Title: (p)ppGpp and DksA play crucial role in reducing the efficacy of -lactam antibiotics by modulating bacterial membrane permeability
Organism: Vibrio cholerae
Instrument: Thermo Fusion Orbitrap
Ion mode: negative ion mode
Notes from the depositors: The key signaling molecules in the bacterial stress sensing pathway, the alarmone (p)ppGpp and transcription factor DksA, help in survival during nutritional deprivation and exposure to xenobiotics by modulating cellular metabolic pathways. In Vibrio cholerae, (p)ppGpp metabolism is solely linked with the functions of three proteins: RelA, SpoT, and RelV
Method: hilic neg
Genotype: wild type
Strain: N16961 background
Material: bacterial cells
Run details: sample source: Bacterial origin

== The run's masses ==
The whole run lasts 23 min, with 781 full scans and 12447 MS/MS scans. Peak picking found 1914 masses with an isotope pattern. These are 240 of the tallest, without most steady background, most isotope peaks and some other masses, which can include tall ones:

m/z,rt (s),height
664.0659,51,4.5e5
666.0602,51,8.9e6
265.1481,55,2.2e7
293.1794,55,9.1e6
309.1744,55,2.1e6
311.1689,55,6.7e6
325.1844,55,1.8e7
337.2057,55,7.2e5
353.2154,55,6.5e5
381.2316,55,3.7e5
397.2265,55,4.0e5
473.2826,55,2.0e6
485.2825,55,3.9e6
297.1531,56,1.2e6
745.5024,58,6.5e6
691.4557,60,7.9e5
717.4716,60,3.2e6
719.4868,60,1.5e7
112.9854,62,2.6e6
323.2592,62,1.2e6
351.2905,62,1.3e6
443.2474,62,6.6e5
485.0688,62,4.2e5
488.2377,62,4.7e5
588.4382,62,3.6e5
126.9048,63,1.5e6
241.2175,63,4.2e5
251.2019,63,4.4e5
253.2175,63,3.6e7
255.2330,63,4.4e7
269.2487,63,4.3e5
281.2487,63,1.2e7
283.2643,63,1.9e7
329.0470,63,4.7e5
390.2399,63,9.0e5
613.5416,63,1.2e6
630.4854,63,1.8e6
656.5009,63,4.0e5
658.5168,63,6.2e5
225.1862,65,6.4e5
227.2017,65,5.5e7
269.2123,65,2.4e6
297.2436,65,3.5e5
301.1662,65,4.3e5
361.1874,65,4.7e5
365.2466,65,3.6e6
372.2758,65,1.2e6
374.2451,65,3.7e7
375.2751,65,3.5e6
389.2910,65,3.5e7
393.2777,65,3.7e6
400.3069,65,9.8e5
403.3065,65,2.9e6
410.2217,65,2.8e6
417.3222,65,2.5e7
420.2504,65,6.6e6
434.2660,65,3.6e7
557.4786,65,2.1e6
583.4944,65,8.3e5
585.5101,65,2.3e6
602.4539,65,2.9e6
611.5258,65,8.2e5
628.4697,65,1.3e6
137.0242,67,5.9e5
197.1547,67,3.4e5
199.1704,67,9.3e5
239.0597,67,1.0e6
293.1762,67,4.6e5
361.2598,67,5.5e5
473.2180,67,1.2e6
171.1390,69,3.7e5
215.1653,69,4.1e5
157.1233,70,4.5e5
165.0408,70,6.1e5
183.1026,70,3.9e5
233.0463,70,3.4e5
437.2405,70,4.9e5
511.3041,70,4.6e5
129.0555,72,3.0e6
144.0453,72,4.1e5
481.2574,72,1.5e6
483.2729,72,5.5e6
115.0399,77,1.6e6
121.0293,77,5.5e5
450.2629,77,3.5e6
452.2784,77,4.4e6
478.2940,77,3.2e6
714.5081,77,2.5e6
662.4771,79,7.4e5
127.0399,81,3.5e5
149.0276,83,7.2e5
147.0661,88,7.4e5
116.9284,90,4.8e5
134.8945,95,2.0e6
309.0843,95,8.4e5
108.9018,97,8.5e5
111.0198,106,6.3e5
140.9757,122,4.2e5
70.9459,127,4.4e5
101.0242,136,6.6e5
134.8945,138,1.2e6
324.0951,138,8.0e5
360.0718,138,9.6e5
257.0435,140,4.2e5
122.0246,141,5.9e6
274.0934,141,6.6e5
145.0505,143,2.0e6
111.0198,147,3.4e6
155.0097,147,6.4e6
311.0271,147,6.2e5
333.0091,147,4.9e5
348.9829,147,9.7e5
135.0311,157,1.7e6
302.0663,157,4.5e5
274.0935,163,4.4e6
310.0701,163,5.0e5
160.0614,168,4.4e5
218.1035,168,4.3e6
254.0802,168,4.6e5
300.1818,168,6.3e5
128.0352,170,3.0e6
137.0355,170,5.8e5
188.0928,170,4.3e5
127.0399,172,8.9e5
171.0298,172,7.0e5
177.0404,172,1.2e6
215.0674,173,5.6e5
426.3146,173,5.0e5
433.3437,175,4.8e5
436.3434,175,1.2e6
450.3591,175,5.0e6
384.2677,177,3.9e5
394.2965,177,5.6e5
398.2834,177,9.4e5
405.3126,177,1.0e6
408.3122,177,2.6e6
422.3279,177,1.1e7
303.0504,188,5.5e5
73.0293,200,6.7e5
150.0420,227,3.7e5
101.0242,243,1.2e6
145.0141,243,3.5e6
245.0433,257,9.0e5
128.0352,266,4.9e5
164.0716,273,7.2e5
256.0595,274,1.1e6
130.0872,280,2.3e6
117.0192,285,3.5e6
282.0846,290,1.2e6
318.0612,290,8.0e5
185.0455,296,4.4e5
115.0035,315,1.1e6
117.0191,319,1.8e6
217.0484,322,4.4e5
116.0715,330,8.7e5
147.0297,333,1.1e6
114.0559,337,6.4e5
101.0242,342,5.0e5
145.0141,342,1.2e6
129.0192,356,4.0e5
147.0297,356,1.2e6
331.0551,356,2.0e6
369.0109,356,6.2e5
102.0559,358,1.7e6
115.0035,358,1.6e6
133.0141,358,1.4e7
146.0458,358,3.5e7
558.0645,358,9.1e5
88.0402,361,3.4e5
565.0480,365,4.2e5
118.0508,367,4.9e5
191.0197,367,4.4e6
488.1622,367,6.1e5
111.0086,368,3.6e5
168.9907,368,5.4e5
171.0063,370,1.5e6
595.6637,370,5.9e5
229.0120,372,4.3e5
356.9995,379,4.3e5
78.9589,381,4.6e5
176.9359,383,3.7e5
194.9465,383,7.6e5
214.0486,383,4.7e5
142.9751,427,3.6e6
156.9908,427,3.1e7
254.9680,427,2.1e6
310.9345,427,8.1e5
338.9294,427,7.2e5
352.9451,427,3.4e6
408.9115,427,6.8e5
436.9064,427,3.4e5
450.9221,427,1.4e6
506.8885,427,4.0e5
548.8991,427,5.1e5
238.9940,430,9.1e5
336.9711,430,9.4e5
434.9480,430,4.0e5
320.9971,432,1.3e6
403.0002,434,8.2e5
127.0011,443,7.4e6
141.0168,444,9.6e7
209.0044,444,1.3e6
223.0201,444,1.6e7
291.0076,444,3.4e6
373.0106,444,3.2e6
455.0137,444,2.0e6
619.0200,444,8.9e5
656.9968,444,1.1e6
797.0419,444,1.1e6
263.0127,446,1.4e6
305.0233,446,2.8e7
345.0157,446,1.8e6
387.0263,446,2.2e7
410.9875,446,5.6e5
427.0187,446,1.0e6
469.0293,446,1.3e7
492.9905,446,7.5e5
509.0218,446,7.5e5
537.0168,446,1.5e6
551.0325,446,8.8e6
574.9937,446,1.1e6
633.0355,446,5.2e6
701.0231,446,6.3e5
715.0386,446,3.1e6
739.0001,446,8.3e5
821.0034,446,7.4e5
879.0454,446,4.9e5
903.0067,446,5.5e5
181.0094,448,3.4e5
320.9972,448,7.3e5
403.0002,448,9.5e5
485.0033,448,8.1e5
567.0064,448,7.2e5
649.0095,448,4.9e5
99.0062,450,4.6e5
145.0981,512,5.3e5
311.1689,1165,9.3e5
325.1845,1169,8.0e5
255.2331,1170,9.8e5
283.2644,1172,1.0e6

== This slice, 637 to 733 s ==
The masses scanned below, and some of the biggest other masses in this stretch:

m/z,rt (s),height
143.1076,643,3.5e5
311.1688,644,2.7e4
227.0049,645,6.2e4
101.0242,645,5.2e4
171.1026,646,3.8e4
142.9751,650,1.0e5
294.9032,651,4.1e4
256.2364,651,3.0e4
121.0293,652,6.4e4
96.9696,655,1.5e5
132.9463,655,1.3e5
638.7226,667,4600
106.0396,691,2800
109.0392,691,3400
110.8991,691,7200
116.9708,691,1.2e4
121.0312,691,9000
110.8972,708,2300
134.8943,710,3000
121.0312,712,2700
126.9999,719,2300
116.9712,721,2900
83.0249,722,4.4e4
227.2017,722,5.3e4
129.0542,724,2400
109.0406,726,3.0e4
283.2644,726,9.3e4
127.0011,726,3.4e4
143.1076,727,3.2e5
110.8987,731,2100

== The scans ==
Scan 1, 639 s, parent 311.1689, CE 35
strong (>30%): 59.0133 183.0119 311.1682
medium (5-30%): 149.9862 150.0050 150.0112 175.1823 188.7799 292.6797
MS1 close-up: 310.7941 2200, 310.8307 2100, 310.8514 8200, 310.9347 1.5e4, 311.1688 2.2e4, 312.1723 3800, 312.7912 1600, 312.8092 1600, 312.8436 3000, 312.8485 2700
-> Ion C17H27O3S-, likely [M-H]- of C17H28O3S; structure open. Likely class: Benzene and substituted derivatives. This scan alone may not settle the call. The spectrum may be mixed.
Structure candidates for C17H28O3S [M-H]-, most likely first: 4-undecan-3-ylbenzenesulfonic acid, CCCCCCCCC(CC)c1ccc(S(=O)(=O)O)cc1 0.05 | C11-LAS, CCCCCCC(CCCC)c1ccc(S(=O)(=O)O)cc1 0.05 | 4-undecan-4-ylbenzenesulfonic acid, CCCCCCCC(CCC)c1ccc(S(=O)(=O)O)cc1 (in silico) 0.03 | 4-undecylbenzenesulfonic acid, CCCCCCCCCCCc1ccc(S(=O)(=O)O)cc1 0.03 | something else 0.84

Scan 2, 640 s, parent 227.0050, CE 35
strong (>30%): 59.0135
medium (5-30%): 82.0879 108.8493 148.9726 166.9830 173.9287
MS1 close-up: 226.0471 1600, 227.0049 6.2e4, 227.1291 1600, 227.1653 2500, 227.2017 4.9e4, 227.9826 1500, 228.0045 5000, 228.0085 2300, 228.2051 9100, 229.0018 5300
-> Mass differences fit C2H4O2 to 166.9830.

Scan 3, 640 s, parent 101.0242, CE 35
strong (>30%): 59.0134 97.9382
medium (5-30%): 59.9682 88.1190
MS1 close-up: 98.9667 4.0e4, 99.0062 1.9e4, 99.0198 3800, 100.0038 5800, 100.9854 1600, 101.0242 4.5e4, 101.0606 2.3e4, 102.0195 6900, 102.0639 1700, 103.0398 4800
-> Mass differences fit C2H2O to 59.0134. Ion C4H5O3-, likely [M-H]- of C4H6O3; structure open. This scan alone may not settle the call.
Structure candidates for C4H6O3 [M-H]-, most likely first: Acetic anhydride, CC(=O)OC(C)=O 0.22 | something else 0.78

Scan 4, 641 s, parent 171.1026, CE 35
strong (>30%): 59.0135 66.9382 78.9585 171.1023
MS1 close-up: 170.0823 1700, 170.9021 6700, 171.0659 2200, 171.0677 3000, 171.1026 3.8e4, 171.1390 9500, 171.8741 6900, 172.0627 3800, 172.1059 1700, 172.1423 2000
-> Tentative composition C9H15O3-. This scan alone may not settle the call.

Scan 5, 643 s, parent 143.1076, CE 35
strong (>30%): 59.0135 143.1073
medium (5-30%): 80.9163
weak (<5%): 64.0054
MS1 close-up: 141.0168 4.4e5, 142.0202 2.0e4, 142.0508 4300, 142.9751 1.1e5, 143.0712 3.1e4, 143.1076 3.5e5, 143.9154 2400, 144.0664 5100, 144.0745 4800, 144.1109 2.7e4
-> Ion formula C8H15O2-; adduct and structure open. This scan alone may not settle the call.
Structure candidates for C8H16O2 [M-H]-, most likely first: Hexyl acetate, CCCCCCOC(C)=O 0.22 | something else 0.78

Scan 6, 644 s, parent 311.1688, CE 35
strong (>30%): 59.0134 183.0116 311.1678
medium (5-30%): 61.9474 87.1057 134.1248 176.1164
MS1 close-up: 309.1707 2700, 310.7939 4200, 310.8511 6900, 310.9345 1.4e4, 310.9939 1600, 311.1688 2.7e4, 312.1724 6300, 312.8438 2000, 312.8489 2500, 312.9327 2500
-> Ion C17H27O3S-, likely [M-H]- of C17H28O3S; structure open. This scan alone may not settle the call.
Structure candidates for C17H28O3S [M-H]-, most likely first: 4-undecan-3-ylbenzenesulfonic acid, CCCCCCCCC(CC)c1ccc(S(=O)(=O)O)cc1 0.07 | 4-undecylbenzenesulfonic acid, CCCCCCCCCCCc1ccc(S(=O)(=O)O)cc1 0.04 | C11-LAS, CCCCCCC(CCCC)c1ccc(S(=O)(=O)O)cc1 0.04 | something else 0.85

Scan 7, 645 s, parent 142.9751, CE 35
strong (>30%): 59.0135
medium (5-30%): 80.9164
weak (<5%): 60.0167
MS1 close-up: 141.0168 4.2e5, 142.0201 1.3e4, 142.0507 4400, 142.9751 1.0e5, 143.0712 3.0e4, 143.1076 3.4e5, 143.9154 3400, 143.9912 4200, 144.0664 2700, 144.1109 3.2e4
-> Tentative composition C2H4ClO5-. Another ion of the same compound would help confirm this. The spectrum may be mixed.

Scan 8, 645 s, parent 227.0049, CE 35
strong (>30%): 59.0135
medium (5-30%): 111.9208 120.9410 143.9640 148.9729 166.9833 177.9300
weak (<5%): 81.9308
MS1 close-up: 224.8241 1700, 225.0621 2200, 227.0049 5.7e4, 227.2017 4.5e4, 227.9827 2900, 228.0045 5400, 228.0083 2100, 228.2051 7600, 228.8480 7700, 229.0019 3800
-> Mass differences fit C2H4O2 to 166.9833. Ranked ion formulas (unconfirmed): C6H11O5S2- 0.47.

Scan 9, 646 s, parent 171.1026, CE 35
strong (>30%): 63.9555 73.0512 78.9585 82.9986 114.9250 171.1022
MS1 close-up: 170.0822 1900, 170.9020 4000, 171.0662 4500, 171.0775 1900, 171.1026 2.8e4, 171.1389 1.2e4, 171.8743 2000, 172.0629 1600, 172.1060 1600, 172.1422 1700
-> Tentative composition C9H15O3-. This scan alone may not settle the call. Some main peaks are unassigned, so the spectrum may be mixed.

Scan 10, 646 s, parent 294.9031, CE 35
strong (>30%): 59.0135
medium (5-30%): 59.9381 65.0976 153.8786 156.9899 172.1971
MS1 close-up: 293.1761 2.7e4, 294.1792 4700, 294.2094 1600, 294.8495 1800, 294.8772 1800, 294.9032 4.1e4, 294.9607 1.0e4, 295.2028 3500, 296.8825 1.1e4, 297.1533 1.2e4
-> Likely salt cluster ion: C4H6O8ClK2-. This scan alone may not settle the call.

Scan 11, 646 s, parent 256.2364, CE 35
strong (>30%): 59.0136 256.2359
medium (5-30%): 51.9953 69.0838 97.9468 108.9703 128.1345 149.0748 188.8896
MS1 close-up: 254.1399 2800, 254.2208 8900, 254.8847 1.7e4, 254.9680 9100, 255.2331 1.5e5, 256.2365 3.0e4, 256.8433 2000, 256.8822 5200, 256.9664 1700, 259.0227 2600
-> Ion C16H31O2-, likely [M-H]- of C16H32O2; structure open. What was isolated is the M+1 isotope of that ion.

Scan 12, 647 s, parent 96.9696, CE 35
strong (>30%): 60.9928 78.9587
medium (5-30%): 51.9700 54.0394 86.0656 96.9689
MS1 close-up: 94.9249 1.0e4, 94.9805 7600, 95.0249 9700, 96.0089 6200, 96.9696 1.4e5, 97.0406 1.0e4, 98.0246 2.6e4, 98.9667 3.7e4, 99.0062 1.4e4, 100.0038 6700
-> Mass differences fit H2O to 78.9587, HCl to 60.9928. Tentative composition CH2ClO3-. This scan alone may not settle the call.

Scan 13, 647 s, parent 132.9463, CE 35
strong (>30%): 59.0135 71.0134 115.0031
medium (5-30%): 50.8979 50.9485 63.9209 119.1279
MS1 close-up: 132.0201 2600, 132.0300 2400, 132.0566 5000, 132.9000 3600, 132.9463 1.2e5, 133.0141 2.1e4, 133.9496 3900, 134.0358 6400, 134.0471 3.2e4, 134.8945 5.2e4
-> Not annotated.

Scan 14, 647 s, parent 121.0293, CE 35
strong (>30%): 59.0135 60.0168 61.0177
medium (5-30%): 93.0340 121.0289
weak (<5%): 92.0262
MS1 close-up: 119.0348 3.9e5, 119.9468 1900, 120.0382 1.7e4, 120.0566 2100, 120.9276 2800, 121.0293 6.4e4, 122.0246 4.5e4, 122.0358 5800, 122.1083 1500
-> Mass differences fit CO to 93.0340. Ion C7H5O2-, likely [M-H]- of C7H6O2; structure open. Some main peaks are unassigned, so the spectrum may be mixed.

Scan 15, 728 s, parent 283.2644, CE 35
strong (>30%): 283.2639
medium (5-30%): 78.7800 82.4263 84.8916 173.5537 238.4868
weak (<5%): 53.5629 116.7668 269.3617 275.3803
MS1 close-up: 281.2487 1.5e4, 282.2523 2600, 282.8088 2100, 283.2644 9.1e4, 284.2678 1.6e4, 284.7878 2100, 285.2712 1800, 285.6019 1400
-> Tentative composition C18H35O2-. This scan alone may not settle the call.

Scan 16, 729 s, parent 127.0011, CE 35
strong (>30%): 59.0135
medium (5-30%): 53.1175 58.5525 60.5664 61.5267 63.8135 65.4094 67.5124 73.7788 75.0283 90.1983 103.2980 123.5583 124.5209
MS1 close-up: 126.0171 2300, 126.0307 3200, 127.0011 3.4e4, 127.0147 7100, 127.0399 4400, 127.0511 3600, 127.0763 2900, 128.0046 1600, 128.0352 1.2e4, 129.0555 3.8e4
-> Tentative composition C3H4NaO4-. Another ion of the same compound would help confirm this. Some main peaks are unassigned, so the spectrum may be mixed.

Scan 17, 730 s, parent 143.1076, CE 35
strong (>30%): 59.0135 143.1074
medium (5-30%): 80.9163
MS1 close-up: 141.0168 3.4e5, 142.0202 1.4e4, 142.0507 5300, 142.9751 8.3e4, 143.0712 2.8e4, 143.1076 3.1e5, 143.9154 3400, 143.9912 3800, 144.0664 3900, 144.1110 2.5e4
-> Ion C8H15O2-, likely [M-H]- of C8H16O2; structure open.
Structure candidates for C8H16O2 [M-H]-, most likely first: octanoate, CCCCCCCC(=O)O 0.27 | Hexyl acetate, CCCCCCOC(C)=O 0.06 | something else 0.67

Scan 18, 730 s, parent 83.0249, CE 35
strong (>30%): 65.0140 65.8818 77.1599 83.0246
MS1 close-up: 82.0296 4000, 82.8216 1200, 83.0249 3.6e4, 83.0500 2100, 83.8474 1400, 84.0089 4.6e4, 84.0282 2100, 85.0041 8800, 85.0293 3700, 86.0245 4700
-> Mass differences fit H2O to 65.0140. Ion formula C3H3N2O-; adduct and structure open. This scan alone may not settle the call.

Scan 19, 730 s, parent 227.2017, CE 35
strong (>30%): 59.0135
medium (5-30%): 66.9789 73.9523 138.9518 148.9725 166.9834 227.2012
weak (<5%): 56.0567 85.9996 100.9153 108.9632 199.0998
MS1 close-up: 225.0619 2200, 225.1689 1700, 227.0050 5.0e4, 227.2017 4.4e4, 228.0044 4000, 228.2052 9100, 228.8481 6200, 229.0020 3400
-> Ion formula C14H27O2-; adduct and structure open. This scan alone may not settle the call. The spectrum may be mixed.
Structure candidates for C14H28O2 [M-H]-, most likely first: Dodecyl acetate, CCCCCCCCCCCCOC(C)=O 0.22 | something else 0.78

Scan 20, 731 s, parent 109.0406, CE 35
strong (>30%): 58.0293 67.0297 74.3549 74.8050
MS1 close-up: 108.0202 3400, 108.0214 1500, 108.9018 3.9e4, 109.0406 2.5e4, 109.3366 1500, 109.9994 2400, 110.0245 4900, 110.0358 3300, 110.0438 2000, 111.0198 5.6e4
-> Mass differences fit C2H2O to 67.0297. Likely 1-Acetylimidazole, CC(=O)n1ccnc1 (C5H6N2O, [M-H]-). The spectrum may be mixed.

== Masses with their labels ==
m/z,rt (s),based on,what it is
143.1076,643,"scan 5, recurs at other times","probably C8H15O2- (perhaps background, or a peak's tail)"
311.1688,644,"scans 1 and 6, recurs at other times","probably C17H28O3S [M-H]- (the spectrum may be mixed) (perhaps background, or a peak's tail)"
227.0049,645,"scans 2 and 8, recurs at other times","unknown (perhaps background, or a peak's tail)"
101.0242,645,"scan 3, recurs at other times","probably C4H6O3 [M-H]- (perhaps background, or a peak's tail)"
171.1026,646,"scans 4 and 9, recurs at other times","tentatively C9H15O3- (perhaps background, or a peak's tail)"
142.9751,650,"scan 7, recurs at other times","tentatively C2H4ClO5- (the spectrum may be mixed) (perhaps background, or a peak's tail)"
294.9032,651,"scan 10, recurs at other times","probably a salt cluster ion (perhaps background, or a peak's tail)"
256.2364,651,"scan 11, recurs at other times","perhaps an isotope peak of C16H31O2- (perhaps background, or a peak's tail)"
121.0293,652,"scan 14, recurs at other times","probably C7H6O2 [M-H]- (the spectrum may be mixed) (perhaps background, or a peak's tail)"
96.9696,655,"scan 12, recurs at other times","tentatively CH2ClO3- (perhaps background, or a peak's tail)"
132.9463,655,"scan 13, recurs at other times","unknown (perhaps background, or a peak's tail)"
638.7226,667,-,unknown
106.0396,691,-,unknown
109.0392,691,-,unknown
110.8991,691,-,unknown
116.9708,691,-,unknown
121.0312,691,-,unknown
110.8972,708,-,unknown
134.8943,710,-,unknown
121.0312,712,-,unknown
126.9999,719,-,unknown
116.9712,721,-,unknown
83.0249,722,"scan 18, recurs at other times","probably C3H3N2O- (perhaps background, or a peak's tail)"
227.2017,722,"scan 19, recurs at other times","probably C14H27O2- (the spectrum may be mixed) (perhaps background, or a peak's tail)"
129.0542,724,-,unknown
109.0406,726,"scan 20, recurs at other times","likely 1-Acetylimidazole, C5H6N2O [M-H]- (the spectrum may be mixed) (perhaps background, or a peak's tail)"
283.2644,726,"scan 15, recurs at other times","tentatively C18H35O2- (perhaps background, or a peak's tail)"
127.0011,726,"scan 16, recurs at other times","tentatively C3H4NaO4- (the spectrum may be mixed) (perhaps background, or a peak's tail)"
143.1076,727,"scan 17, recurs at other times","probably C8H16O2 [M-H]- (perhaps background, or a peak's tail)"
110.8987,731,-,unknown